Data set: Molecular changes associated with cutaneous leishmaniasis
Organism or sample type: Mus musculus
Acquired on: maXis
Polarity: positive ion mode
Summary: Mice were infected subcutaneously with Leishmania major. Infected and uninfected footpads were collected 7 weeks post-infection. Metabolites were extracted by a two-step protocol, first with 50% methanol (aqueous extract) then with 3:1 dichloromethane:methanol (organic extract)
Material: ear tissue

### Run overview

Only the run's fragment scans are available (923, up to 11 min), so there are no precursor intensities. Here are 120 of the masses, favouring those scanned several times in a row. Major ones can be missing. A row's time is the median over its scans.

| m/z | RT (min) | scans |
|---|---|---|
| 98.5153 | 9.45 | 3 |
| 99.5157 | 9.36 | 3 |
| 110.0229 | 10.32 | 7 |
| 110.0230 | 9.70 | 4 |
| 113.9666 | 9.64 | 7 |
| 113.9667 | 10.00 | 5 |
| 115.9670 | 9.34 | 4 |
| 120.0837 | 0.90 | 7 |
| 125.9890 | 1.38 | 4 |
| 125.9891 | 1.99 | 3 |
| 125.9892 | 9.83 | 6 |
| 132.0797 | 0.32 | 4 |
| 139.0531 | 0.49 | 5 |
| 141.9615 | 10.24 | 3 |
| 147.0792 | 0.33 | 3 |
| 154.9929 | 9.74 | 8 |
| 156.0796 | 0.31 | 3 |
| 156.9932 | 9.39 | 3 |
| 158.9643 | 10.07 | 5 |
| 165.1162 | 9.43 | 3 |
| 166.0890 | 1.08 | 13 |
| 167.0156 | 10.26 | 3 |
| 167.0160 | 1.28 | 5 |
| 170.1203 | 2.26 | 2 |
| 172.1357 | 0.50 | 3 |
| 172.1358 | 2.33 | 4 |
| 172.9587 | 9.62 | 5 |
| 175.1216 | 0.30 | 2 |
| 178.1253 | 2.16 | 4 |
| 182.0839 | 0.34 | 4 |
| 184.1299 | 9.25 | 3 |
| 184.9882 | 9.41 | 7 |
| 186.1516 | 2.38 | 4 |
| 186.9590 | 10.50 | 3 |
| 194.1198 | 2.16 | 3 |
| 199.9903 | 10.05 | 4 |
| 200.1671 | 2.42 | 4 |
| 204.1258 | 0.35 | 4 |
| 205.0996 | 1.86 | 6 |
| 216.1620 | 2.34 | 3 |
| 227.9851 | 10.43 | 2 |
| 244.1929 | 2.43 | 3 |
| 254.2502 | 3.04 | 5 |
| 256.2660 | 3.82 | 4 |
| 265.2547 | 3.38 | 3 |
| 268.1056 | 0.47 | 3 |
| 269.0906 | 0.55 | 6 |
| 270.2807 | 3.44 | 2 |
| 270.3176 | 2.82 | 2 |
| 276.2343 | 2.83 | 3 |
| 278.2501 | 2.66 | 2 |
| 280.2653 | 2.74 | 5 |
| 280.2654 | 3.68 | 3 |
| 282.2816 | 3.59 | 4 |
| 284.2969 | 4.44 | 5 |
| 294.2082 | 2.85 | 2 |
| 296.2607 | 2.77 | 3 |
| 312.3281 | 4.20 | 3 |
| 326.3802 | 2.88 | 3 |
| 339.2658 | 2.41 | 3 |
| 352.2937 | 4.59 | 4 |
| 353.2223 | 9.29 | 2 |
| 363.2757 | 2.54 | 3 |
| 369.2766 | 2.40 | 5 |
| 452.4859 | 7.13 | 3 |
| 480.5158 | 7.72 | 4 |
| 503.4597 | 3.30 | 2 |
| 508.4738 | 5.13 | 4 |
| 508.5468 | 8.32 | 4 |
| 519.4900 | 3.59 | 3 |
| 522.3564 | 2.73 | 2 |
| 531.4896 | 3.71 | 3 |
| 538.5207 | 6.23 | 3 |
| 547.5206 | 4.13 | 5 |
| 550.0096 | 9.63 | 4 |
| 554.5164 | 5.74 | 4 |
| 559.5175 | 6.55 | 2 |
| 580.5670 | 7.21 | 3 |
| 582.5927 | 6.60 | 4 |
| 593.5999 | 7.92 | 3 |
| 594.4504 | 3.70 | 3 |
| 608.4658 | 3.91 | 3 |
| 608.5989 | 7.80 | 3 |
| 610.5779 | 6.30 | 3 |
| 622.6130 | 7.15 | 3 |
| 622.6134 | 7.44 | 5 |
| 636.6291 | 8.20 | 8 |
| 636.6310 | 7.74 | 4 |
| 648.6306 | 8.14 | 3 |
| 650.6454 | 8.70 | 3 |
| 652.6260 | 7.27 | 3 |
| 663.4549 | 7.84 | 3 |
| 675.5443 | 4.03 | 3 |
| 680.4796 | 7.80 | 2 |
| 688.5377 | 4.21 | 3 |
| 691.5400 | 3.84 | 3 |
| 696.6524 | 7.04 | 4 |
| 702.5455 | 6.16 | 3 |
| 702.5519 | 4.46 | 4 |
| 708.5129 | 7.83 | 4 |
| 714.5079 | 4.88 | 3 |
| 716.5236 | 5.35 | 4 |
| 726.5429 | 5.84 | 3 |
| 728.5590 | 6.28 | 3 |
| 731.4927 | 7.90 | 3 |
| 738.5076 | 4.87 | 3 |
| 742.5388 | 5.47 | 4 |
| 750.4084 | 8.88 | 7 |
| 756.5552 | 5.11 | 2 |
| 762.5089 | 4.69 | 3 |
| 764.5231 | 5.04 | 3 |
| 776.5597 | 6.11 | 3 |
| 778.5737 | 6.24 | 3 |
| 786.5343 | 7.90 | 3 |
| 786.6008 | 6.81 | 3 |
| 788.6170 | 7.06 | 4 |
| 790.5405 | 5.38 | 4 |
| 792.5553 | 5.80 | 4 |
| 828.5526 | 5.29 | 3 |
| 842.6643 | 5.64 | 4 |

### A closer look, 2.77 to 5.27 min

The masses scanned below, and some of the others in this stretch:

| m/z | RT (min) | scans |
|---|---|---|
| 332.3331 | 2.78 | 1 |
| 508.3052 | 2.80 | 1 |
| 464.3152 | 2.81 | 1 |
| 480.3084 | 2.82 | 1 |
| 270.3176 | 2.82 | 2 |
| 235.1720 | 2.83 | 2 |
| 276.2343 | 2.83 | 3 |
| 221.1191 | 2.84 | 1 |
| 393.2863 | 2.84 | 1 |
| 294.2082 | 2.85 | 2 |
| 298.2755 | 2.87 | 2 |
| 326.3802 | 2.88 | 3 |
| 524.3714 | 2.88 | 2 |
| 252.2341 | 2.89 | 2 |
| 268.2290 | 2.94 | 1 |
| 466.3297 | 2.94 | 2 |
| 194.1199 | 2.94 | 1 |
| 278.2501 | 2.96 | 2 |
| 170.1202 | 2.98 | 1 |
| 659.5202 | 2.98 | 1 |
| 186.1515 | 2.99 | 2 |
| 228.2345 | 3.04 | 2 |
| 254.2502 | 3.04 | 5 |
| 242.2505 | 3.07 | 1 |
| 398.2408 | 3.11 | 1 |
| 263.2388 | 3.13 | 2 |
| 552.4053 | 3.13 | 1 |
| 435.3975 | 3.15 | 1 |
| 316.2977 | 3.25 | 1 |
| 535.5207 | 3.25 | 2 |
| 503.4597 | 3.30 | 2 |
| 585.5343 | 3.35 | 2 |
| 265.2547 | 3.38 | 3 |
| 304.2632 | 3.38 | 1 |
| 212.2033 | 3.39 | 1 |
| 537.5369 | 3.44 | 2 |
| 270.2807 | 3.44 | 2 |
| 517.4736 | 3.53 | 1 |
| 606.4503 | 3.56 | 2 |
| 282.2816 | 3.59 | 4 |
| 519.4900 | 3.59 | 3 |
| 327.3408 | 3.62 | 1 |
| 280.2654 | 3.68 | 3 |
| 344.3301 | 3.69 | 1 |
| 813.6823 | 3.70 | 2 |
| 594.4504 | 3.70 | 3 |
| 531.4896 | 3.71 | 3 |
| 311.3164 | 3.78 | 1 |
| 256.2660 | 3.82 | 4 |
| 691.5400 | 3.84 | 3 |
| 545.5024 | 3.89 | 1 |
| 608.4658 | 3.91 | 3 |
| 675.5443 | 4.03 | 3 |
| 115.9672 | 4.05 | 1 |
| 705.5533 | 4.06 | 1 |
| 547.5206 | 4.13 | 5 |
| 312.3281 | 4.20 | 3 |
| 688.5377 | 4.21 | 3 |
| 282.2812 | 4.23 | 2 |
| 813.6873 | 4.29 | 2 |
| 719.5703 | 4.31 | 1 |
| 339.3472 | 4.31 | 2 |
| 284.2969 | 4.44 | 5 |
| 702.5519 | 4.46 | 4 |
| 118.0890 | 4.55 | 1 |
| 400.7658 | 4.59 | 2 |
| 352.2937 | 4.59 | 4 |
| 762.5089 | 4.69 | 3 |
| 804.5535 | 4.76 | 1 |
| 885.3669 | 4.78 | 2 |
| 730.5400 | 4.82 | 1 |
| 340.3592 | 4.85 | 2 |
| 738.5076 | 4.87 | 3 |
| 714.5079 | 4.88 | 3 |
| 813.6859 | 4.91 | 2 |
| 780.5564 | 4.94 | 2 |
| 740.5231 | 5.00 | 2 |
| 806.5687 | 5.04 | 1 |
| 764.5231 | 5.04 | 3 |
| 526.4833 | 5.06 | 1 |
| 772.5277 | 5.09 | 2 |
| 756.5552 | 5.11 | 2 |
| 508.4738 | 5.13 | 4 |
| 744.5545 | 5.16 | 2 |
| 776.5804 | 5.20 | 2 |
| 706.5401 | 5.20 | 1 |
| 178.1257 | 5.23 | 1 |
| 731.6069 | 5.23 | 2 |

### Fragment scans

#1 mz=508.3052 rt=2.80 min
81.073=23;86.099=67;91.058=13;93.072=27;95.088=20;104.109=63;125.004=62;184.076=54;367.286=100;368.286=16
Tentative composition C24H47NO8P+. A better scan would help confirm this. (p = 0.70).
Fragment ions:
- 367.286 C22H39O4+
- 184.076 C12H10NO+

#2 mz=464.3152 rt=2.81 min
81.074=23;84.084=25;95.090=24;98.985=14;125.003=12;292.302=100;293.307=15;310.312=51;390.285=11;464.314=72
Tentatively the lipid LPE O-18:2 (C23H46NO6P, [M+H]+). (p = 0.68).
Fragment ions:
- 464.314 precursor
- 310.312 C20H40NO+
- 292.302 C20H38N+
- 98.985 H4O4P+

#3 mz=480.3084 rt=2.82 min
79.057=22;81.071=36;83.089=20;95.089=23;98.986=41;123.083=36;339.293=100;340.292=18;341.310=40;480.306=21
[M+H]+ of LPE 18:1, C23H46NO7P (rule-based lipid annotation).

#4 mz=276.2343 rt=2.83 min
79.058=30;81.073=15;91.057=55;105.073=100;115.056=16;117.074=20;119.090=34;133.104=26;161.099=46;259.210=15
Candidate ion formulas, none certain: C15H34NOS+ 0.50. If right, neutral C15H33NOS, [M+H]+. Assuming C15H34NOS+: fragments: 259.210 C15H31OS+, 161.099 C8H17OS+, 133.104 C7H17S+, 119.090 C6H15S+, 117.074 C6H13S+, 105.073 C5H13S+, 91.057 C4H11S+.

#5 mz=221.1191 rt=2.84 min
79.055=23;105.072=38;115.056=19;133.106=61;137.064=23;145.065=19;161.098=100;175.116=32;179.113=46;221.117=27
Tentative composition C13H17O3+. The call may need more than this one scan. Much of the strong signal is not assigned to this ion.

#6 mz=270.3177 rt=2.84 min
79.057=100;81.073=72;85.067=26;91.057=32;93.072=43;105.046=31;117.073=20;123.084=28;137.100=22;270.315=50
Tentative composition C18H40N+. The call may need more than this one scan. Much of the strong signal is not assigned to this ion.

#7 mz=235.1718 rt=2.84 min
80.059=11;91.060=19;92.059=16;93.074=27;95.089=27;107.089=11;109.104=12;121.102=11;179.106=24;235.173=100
Unassigned.

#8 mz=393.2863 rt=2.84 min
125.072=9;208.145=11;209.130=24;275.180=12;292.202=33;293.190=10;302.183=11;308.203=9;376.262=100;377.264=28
[M+NH4]+ of C21H33N3O3; best candidate, uncertain: CC(C)(C)C(=O)Nc1cc(NC(=O)C(C)(C)C)cc(NC(=O)C(C)(C)C)c1. (p = 0.60). Likely class: Benzene and substituted derivatives.
Fragment ions:
- 376.262 C21H34N3O3+ loss of NH3
- 293.190 C19H23N3+•
- 292.202 C16H26N3O2+
- 209.130 C11H17N2O2+
- 208.145 C11H18N3O+
- 125.072 C6H9N2O+
Structure candidates for C21H33N3O3 [M+NH4]+, most likely first:
- CC(C)(C)C(=O)Nc1cc(NC(=O)C(C)(C)C)cc(NC(=O)C(C)(C)C)c1, p=60%
- N-[3,5-bis(2-methylbutanoylamino)phenyl]-2-methylbutanamide, CCC(C)C(=O)Nc1cc(NC(=O)C(C)CC)cc(NC(=O)C(C)CC)c1, p=5%
- not listed, p=35%

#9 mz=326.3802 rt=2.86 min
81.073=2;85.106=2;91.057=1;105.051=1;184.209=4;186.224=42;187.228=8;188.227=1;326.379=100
Tentative composition C22H48N+. A better scan would help confirm this.

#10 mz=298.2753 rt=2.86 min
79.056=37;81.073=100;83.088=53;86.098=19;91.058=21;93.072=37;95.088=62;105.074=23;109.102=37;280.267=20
Tentative composition C18H36NO2+. A better scan would help confirm this. Much of the strong signal is not assigned to this ion.

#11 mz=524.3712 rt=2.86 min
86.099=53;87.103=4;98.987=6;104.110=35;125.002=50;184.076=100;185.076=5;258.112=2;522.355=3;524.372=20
[M+H]+ of LPC 18:0, C26H54NO7P; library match, given at the level the spectrum supports. The isomer LPC 18:0 or its isomer PC O-18:0 fits about as well.
Fragment ions:
- 524.372 precursor
- 184.076 C12H10NO+

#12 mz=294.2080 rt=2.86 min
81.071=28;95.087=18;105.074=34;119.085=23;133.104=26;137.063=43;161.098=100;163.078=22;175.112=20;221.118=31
Tentative composition C17H28NO3+. A better scan would help confirm this. Much of the strong signal is not assigned to this ion.

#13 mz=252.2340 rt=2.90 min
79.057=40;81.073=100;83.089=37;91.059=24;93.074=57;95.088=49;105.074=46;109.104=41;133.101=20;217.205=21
Tentative composition C16H30NO+. A better scan would help confirm this. Much of the strong signal is not assigned to this ion.

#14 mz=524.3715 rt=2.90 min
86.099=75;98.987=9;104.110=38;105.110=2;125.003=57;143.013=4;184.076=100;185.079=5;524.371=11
Lipid LPC 18:0 (C26H54NO7P, [M+H]+), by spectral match. The spectrum does not separate it from LPC 18:0 or its isomer PC O-18:0. Compound class: lysophosphatidylcholine.
Fragment ions:
- 524.371 precursor
- 184.076 C12H10NO+

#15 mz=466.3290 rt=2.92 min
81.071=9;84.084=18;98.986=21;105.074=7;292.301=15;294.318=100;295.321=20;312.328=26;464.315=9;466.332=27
Probably LPE O-18:1, C23H48NO6P, as [M+H]+. (p = 0.74).
Fragment ions:
- 466.332 precursor
- 312.328 C20H42NO+
- 294.318 C20H40N+
- 292.301 C20H38N+
- 81.071 C6H9+

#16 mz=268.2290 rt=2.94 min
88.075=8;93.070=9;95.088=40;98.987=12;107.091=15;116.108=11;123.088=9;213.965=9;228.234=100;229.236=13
No annotation.

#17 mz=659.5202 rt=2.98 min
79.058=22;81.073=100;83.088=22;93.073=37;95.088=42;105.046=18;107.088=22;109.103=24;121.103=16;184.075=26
Unassigned.

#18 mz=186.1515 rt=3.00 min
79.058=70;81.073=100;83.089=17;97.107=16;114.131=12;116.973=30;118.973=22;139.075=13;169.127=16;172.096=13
Unassigned.

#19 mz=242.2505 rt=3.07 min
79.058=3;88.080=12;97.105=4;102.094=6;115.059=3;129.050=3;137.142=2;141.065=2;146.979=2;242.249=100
Unknown.

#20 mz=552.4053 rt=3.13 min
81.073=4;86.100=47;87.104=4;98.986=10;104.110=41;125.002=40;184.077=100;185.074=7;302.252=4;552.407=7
[M+H]+ of LPC 20:0, C28H58NO7P; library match, given at the level the spectrum supports.
Fragment ions:
- 552.407 precursor
- 184.077 C12H10NO+

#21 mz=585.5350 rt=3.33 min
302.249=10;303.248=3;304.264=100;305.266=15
The ion is C36H70N2NaO2+. (p = 0.94).
Fragment ions:
- 302.249 C20H32NO+

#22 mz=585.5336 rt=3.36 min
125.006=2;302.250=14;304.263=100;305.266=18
The ion is C36H70N2NaO2+. (p = 0.94).
Fragment ions:
- 302.250 C20H32NO+

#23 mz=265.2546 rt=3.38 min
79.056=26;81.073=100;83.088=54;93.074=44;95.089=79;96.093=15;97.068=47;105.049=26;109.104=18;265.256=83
Unassigned.

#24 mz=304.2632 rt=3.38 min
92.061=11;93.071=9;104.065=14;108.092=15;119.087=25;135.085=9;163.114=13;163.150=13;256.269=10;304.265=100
Tentative composition C20H34NO+. A better scan would help confirm this.

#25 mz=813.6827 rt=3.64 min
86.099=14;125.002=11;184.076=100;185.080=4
Lipid SM 42:2;O2 (C47H93N2O6P, [M+H]+); chains and positions are not fixed. (p = 1.00).
Fragment ions:
- 184.076 C12H10NO+

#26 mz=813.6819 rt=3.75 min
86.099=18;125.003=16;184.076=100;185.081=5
Lipid SM 42:2;O2 (C47H93N2O6P, [M+H]+); chains and positions are not fixed. (p = 1.00).
Fragment ions:
- 184.076 C12H10NO+

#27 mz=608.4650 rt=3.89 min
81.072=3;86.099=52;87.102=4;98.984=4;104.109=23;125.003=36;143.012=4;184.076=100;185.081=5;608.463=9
C32H66NO7P, seen as [M+H]+: LPC 24:0. Branching and the place of the chain on the backbone are not determined.
Fragment ions:
- 608.463 precursor
- 184.076 C12H10NO+
- 98.984 H4O4P+

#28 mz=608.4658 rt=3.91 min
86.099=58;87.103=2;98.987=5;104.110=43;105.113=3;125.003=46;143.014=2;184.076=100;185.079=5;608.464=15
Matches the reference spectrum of LPC 24:0: C32H66NO7P, ion [M+H]+. Compound class: lysophosphatidylcholine.
Fragment ions:
- 608.464 precursor
- 184.076 C12H10NO+

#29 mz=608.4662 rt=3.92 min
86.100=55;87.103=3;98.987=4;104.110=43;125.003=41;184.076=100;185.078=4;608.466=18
Lipid LPC 24:0 (C32H66NO7P, [M+H]+), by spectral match.
Fragment ions:
- 608.466 precursor
- 184.076 C12H10NO+

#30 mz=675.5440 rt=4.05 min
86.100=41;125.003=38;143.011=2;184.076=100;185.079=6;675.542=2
The ion is C37H76N2O6P+. (p = 1.00).
Fragment ions:
- 675.542 precursor
- 184.076 C12H10NO+

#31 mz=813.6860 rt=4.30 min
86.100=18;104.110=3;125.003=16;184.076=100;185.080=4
Lipid SM 42:2;O2 (C47H93N2O6P, [M+H]+); chains and positions are not fixed. (p = 1.00).
Fragment ions:
- 184.076 C12H10NO+

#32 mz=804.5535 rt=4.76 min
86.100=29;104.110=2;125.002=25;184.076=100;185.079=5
Ion C46H79NO8P+, likely [M+H]+ of C46H78NO8P; structure open. (p = 0.99).
Fragment ions:
- 184.076 C12H10NO+

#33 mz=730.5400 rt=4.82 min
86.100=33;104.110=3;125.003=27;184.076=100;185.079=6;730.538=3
The ion is C40H77NO8P+. (p = 1.00). Likely class: Glycerophospholipids.
Fragment ions:
- 730.538 precursor
- 184.076 C12H10NO+

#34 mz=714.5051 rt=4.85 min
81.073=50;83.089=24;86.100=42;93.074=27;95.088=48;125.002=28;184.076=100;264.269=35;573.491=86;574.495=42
The ion is C39H73NO8P+. (p = 0.95). Likely class: Glycerophospholipids.
Fragment ions:
- 573.491 C37H65O4+
- 264.269 C18H34N+
- 184.076 C12H10NO+

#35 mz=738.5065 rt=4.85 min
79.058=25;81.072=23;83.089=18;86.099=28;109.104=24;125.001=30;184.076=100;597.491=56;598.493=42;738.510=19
The ion is C41H73NO8P+. (p = 1.00). Likely class: Glycerophospholipids.
Fragment ions:
- 738.510 precursor
- 598.493 C35H69NO4P+
- 597.491 C39H65O4+
- 184.076 C12H10NO+

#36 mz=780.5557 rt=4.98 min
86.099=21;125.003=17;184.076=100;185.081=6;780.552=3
Ion C44H79NO8P+, likely [M+H]+ of C44H78NO8P; structure open. (p = 0.99). Likely class: Glycerophospholipids.
Fragment ions:
- 780.552 precursor
- 184.076 C12H10NO+

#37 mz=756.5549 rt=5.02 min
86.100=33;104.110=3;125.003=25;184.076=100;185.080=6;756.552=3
Lipid PC 34:3 (C42H78NO8P, [M+H]+); chains and positions are not fixed. (p = 0.98).
Fragment ions:
- 756.552 precursor
- 184.076 C12H10NO+

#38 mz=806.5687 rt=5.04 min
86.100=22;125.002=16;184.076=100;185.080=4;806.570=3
Lipid PC 38:6 (C46H80NO8P, [M+H]+); chains and positions are not fixed. (p = 0.98).
Fragment ions:
- 806.570 precursor
- 184.076 C12H10NO+

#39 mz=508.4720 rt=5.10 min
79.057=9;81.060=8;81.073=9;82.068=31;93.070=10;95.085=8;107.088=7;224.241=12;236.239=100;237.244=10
The ion is C32H62NO3+. (p = 0.99). Likely class: Sphingolipids.
Fragment ions:
- 236.239 C16H30N+
- 95.085 C7H11+
- 93.070 C7H9+

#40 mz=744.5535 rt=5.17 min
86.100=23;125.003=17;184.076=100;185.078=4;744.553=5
Ion C41H79NO8P+, likely [M+H]+ of C41H78NO8P; structure open. (p = 0.98). Likely class: Glycerophospholipids.
Fragment ions:
- 744.553 precursor
- 184.076 C12H10NO+

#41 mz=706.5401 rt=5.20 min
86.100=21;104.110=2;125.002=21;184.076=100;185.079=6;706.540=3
Ion C38H77NO8P+, likely [M+H]+ of C38H76NO8P; structure open. (p = 0.97). Likely class: Glycerophospholipids.
Fragment ions:
- 706.540 precursor
- 184.076 C12H10NO+

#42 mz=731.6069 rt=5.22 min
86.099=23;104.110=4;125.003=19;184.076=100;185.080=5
The ion is C41H84N2O6P+. (p = 1.00).
Fragment ions:
- 184.076 C12H10NO+

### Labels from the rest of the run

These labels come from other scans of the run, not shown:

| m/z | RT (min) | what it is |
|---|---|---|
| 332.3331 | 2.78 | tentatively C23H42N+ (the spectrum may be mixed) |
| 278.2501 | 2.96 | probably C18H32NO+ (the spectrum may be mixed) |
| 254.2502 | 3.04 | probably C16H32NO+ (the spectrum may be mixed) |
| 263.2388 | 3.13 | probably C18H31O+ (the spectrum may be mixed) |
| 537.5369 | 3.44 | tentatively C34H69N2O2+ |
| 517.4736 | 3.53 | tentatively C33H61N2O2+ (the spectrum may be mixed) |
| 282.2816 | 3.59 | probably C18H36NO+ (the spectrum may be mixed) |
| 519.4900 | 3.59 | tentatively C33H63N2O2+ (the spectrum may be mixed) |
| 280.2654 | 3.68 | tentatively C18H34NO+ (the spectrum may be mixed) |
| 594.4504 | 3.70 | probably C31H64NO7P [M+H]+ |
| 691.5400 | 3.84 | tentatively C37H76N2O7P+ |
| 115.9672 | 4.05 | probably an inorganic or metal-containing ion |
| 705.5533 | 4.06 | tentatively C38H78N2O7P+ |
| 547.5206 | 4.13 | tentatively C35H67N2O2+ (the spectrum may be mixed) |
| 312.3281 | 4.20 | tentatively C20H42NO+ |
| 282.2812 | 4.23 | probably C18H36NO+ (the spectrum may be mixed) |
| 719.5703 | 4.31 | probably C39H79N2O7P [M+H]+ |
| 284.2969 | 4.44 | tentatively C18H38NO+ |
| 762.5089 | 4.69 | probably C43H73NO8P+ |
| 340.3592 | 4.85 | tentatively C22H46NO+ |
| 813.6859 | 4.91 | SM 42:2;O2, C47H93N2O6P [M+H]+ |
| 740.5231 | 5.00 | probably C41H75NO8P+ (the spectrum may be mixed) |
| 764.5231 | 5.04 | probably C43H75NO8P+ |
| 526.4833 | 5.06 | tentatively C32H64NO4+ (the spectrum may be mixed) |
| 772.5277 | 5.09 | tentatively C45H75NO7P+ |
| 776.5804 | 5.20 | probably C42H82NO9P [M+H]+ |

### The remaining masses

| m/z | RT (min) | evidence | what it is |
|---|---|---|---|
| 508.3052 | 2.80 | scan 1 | tentatively C24H47NO8P+ |
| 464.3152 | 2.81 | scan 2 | tentatively LPE O-18:2, C23H46NO6P [M+H]+ |
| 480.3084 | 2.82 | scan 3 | LPE 18:1, C23H46NO7P [M+H]+ |
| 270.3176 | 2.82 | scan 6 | tentatively C18H40N+ (the spectrum may be mixed) |
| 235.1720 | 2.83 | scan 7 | unknown |
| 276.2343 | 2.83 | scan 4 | unknown |
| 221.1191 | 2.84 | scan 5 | tentatively C13H17O3+ (the spectrum may be mixed) |
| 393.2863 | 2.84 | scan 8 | tentatively CC(C)(C)C(=O)Nc1cc(NC(=O)C(C)(C)C)cc(NC(=O)C(C)(C)C)c1, C21H33N3O3 [M+NH4]+, usually a lab contaminant |
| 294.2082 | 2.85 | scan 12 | tentatively C17H28NO3+ (the spectrum may be mixed) |
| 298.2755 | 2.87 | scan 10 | tentatively C18H36NO2+ (the spectrum may be mixed) |
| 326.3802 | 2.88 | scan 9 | tentatively C22H48N+ |
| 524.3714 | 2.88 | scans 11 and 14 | putatively LPC 18:0 or an isomer, C26H54NO7P [M+H]+ |
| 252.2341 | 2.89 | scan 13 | tentatively C16H30NO+ (the spectrum may be mixed) |
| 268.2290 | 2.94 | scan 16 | unknown |
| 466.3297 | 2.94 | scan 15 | likely LPE O-18:1, C23H48NO6P [M+H]+ |
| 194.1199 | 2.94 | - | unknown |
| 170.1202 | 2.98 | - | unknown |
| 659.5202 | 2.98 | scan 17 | unknown |
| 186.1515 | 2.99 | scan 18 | unknown |
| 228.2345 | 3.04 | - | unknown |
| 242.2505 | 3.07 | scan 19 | unknown |
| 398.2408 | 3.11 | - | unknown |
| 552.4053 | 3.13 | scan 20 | putatively LPC 20:0, C28H58NO7P [M+H]+ |
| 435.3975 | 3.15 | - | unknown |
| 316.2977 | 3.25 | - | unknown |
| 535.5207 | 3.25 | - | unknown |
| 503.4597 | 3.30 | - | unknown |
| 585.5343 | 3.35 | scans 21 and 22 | C36H70N2NaO2+ |
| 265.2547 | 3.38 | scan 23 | unknown |
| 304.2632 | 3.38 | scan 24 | tentatively C20H34NO+ |
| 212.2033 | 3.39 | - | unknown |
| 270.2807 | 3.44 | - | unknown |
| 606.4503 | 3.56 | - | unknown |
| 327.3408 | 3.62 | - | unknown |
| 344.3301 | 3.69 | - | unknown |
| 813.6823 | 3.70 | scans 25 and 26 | SM 42:2;O2, C47H93N2O6P [M+H]+ |
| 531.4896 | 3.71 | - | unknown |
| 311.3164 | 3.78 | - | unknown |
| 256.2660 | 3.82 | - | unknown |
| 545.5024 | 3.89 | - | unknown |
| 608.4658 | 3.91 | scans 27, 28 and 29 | putatively LPC 24:0, C32H66NO7P [M+H]+ |
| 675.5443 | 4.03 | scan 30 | C37H76N2O6P+ |
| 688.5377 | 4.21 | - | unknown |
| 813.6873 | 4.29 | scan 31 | SM 42:2;O2, C47H93N2O6P [M+H]+ |
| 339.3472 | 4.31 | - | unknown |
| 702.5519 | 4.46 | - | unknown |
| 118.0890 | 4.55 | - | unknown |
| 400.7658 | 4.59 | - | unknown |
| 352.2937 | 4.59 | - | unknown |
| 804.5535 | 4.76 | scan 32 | probably C46H78NO8P [M+H]+ |
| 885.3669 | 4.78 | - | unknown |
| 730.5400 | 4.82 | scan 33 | C40H77NO8P+ |
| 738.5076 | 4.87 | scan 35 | C41H73NO8P+ |
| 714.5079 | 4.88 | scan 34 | C39H73NO8P+ |
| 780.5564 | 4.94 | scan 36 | probably C44H78NO8P [M+H]+ |
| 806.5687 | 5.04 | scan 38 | PC 38:6, C46H80NO8P [M+H]+ |
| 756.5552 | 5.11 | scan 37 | PC 34:3, C42H78NO8P [M+H]+ |
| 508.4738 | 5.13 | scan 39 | C32H62NO3+ |
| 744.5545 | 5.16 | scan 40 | probably C41H78NO8P [M+H]+ |
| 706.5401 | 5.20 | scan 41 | probably C38H76NO8P [M+H]+ |
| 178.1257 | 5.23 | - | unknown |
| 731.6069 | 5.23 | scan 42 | C41H84N2O6P+ |